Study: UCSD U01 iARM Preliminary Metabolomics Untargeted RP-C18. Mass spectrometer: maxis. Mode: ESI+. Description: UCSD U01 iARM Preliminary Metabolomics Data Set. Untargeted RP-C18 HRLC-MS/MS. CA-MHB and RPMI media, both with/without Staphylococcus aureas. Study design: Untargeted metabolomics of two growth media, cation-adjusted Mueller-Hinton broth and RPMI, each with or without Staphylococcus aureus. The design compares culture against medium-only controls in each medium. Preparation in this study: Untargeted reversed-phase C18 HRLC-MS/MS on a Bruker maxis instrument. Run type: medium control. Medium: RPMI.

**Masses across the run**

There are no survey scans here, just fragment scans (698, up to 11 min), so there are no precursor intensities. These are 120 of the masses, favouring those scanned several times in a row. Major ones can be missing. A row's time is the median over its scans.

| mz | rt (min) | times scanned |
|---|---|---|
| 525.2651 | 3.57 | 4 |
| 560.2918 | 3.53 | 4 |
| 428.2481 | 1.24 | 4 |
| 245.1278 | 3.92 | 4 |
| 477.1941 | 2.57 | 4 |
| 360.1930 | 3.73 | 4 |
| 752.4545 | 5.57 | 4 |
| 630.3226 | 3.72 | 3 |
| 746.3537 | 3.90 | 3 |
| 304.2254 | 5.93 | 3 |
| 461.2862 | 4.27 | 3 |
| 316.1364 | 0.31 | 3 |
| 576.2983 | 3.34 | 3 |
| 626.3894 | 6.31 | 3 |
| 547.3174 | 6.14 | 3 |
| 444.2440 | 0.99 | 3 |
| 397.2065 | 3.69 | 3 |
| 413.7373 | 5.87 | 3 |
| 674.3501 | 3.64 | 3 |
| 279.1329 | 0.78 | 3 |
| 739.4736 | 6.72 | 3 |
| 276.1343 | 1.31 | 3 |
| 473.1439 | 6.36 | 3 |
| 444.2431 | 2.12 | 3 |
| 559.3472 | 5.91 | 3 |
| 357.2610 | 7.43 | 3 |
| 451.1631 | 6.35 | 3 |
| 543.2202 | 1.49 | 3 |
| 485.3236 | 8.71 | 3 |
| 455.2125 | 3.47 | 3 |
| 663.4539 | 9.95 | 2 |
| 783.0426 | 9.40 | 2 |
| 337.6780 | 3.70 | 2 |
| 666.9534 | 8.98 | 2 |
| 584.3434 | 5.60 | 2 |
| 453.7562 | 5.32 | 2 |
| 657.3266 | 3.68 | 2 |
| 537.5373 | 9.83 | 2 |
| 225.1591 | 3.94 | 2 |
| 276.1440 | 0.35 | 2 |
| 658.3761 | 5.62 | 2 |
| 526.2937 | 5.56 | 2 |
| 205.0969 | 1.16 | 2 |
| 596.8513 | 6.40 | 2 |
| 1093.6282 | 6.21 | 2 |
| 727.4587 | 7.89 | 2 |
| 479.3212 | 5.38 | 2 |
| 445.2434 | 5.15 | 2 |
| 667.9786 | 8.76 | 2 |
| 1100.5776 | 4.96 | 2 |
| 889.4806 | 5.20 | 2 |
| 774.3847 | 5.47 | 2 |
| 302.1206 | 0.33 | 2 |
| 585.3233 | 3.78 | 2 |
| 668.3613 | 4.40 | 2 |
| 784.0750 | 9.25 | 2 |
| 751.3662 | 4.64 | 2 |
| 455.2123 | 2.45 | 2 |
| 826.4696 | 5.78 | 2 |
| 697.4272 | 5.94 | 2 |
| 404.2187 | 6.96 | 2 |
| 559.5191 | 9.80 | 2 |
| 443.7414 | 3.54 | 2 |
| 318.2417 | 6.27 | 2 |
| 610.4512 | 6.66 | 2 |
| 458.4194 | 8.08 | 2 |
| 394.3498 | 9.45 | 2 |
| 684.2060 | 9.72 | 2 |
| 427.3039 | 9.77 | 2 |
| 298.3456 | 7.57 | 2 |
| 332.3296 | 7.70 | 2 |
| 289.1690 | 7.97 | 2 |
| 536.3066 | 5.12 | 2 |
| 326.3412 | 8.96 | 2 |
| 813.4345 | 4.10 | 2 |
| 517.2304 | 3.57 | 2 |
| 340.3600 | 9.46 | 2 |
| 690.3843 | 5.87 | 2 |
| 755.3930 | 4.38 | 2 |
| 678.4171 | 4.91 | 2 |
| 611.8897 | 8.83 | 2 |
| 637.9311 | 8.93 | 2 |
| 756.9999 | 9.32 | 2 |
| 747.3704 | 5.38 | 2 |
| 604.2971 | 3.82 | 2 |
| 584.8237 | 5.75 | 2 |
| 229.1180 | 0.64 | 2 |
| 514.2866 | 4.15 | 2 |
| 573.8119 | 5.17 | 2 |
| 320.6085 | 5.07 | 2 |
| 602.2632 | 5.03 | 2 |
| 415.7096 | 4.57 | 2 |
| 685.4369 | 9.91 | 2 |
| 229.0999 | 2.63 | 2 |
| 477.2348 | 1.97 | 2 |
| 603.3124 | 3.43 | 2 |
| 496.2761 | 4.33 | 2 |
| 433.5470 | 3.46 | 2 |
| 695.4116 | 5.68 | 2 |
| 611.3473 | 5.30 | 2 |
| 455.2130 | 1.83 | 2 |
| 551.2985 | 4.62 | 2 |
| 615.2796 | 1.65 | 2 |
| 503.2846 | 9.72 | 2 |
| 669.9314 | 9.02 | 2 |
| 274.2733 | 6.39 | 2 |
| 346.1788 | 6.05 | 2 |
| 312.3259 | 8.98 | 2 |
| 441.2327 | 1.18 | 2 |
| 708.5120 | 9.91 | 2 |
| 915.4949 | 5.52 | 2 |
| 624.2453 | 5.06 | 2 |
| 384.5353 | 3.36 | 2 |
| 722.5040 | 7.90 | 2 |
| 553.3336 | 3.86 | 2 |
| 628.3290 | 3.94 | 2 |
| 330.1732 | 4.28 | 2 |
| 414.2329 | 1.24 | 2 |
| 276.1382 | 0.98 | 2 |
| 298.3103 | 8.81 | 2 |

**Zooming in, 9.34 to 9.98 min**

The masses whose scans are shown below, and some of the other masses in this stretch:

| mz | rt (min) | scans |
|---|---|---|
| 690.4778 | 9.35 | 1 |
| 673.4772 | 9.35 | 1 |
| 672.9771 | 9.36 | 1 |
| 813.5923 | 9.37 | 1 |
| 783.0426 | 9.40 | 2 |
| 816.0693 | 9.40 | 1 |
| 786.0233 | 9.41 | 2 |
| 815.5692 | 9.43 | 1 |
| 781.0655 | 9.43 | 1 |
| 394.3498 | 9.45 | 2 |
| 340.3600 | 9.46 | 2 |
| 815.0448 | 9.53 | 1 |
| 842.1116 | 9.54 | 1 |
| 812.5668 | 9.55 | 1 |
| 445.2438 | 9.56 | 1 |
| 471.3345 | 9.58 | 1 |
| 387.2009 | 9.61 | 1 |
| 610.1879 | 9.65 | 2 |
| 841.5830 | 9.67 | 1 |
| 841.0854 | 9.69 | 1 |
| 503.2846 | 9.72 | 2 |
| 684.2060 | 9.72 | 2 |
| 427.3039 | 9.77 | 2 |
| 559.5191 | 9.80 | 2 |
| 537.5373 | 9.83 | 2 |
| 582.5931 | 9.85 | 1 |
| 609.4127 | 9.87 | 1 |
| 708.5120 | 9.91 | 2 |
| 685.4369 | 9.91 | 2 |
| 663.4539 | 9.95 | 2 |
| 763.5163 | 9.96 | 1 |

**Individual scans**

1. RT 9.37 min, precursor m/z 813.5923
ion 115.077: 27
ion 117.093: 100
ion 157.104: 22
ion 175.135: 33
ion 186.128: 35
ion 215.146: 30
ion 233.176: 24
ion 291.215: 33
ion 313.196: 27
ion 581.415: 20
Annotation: Best ion formula, uncertain: C42H85O14+. Confidence 0.58.
Fragment ions: m/z 115.077 C6H11O2+; m/z 117.093 C6H13O2+; m/z 175.135 C9H19O3+; m/z 215.146 C15H19O+; m/z 233.176 C12H25O4+; m/z 313.196 C24H25+

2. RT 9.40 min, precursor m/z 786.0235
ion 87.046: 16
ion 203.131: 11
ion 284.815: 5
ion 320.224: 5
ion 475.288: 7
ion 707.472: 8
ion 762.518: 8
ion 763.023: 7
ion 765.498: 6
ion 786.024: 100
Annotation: Small ions: 87.046 C4H7O2+. Formula: undetermined. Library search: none.

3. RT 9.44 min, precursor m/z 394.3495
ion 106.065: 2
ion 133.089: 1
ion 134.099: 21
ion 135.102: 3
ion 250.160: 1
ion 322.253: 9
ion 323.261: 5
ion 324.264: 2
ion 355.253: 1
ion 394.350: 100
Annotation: Likely formula C28H43N ([M+H]+, ion C28H44N+). This scan alone may not settle the call. Confidence 0.92.
Fragment ions: m/z 106.065 C7H8N+; m/z 134.099 C9H12N+; m/z 322.253 C23H32N+; m/z 394.350 precursor

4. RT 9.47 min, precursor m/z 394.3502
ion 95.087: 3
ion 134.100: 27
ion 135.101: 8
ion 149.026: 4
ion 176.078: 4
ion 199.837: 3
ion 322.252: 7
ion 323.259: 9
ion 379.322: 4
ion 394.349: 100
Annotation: Best ion formula, uncertain: C28H44N+.

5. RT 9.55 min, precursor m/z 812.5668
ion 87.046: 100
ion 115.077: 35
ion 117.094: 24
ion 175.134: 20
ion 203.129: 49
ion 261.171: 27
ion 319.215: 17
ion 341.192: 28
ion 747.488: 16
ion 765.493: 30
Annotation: Small ions: 115.077 C6H11O2+, 87.046 C4H7O2+. Formula: undetermined. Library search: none.

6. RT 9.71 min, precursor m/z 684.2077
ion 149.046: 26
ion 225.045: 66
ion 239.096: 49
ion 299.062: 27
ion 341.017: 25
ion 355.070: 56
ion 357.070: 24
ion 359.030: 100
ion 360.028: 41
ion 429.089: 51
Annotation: Likely siloxane background ion. Confidence 0.95.

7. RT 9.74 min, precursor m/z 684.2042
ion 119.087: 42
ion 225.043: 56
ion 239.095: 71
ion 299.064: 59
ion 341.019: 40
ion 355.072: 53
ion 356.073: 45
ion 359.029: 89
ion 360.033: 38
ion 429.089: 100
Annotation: Likely siloxane background ion. This scan alone may not settle the call. Confidence 0.93.

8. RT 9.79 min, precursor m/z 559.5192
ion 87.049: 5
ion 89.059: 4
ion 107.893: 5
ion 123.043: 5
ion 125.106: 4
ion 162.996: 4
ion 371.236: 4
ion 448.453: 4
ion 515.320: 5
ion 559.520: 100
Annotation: Ion formula C34H68N2NaO2+; adduct and structure open. This ion alone may not settle the call.

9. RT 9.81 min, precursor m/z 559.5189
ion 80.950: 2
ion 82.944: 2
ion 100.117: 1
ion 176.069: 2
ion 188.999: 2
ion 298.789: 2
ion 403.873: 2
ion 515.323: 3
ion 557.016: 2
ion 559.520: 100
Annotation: Ion formula C34H68N2NaO2+; adduct and structure open. This ion alone may not settle the call.

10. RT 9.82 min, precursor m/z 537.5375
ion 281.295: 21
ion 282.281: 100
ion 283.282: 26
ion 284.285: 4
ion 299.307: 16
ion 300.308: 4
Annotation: Tentatively N-[2-(hexadecanoylamino)ethyl]hexadecanamide, CCCCCCCCCCCCCCCC(=O)NCCNC(=O)CCCCCCCCCCCCCCC or a related isomer (C34H68N2O2, [M+H]+). Confidence 0.66. Class: Fatty Acyls.
Fragment ions: m/z 281.295 C18H37N2+; m/z 282.281 C18H36NO+; m/z 299.307 C18H39N2O+

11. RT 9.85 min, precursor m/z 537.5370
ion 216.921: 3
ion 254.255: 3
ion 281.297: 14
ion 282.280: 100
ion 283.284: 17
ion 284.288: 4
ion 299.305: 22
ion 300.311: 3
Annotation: Tentative formulas, best first: C34H69N2O2+ 0.31. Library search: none.

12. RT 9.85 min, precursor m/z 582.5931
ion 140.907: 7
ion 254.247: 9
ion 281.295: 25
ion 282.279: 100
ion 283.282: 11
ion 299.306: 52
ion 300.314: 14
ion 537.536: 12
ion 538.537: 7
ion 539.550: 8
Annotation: Tentatively N-[2-(hexadecanoylamino)ethyl]octadecanamide, CCCCCCCCCCCCCCCCCC(=O)NCCNC(=O)CCCCCCCCCCCCCCC or a related isomer (C36H72N2O2, [M+NH4]+). This scan alone may not settle the call. Confidence 0.67.
Fragment ions: m/z 254.247 C16H32NO+; m/z 281.295 C18H37N2+; m/z 282.279 C18H36NO+; m/z 299.306 C18H39N2O+; m/z 537.536 C34H69N2O2+; m/z 538.537 C33H68N3O2+; m/z 539.550 C34H71N2O2+

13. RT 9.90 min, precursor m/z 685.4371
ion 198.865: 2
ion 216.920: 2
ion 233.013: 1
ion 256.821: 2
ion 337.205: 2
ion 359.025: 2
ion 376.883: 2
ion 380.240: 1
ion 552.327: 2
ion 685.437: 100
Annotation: Best ion formula, uncertain: C42H63NaO4P+. This ion alone may not settle the call.

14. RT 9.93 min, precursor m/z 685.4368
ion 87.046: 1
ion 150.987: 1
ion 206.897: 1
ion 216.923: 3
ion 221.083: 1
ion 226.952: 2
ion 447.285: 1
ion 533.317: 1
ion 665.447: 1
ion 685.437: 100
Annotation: Ion formula C42H63NaO4P+; adduct and structure open. This ion alone may not settle the call.

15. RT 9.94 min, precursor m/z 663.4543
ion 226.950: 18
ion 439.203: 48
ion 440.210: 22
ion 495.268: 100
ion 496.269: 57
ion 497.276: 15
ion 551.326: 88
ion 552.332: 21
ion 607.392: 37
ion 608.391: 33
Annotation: [M+H]+ of C42H63O4P, probably Tris(2,4-di-tert-butylphenyl)phosphate, CC(C)(C)c1ccc(OP(=O)(Oc2ccc(C(C)(C)C)cc2C(C)(C)C)Oc2ccc(C(C)(C)C)cc2C(C)(C)C)c(C(C)(C)C)c1. Confidence 0.80. Class: Organic phosphoric acids and derivatives.
Fragment ions: m/z 439.203 C26H32O4P+; m/z 495.268 C30H40O4P+; m/z 551.326 C34H48O4P+; m/z 607.392 C38H56O4P+
Possible structures for C42H63O4P [M+H]+ (probability): 0.80 Tris(2,4-di-tert-butylphenyl)phosphate, CC(C)(C)c1ccc(OP(=O)(Oc2ccc(C(C)(C)C)cc2C(C)(C)C)Oc2ccc(C(C)(C)C)cc2C(C)(C)C)c(C(C)(C)C)c1; 0.20 something else

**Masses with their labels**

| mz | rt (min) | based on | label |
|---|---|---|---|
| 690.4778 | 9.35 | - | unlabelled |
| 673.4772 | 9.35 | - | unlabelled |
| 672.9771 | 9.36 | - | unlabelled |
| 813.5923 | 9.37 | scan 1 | tentatively C42H85O14+ |
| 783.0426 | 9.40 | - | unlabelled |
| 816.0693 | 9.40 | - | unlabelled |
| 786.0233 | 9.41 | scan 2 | unlabelled |
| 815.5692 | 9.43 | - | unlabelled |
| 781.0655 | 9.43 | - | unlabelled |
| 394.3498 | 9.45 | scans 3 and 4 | probably C28H43N [M+H]+ |
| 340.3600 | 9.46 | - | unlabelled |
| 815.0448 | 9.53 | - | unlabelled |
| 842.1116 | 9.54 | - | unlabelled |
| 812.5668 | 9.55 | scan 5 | unlabelled |
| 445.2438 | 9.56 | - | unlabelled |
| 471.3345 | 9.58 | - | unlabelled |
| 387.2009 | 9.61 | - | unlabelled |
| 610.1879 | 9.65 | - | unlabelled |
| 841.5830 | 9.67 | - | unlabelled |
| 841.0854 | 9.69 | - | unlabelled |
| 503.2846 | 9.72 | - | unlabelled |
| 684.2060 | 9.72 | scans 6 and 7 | probably a siloxane background ion |
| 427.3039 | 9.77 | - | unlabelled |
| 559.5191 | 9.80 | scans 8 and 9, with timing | probably [M+Na]+ of the molecule that gives 537.5373 (tentatively N-[2-(hexadecanoylamino)ethyl]hexadecanamide or an isomer), usually a lab contaminant |
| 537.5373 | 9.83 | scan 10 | tentatively N-[2-(hexadecanoylamino)ethyl]hexadecanamide or an isomer, C34H68N2O2 [M+H]+, usually a lab contaminant |
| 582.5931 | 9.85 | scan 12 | tentatively N-[2-(hexadecanoylamino)ethyl]octadecanamide or an isomer, C36H72N2O2 [M+NH4]+, usually a lab contaminant |
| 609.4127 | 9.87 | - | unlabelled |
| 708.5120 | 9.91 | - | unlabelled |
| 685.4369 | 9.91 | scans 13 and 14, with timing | probably [M+Na]+ of the molecule that gives 663.4539 (likely Tris(2,4-di-tert-butylphenyl)phosphate), usually a lab contaminant |
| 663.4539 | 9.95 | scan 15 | likely Tris(2,4-di-tert-butylphenyl)phosphate, C42H63O4P [M+H]+, usually a lab contaminant |
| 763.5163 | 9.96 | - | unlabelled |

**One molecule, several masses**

- At 9.83 min, 2 masses probably come from one molecule, tentatively N-[2-(hexadecanoylamino)ethyl]hexadecanamide or an isomer (C34H68N2O2), usually a lab contaminant: 537.5373 [M+H]+ and 559.5191 [M+Na]+.
- At 9.95 min, 2 masses probably come from one molecule, likely Tris(2,4-di-tert-butylphenyl)phosphate (C42H63O4P), usually a lab contaminant: 663.4539 [M+H]+ and 685.4369 [M+Na]+.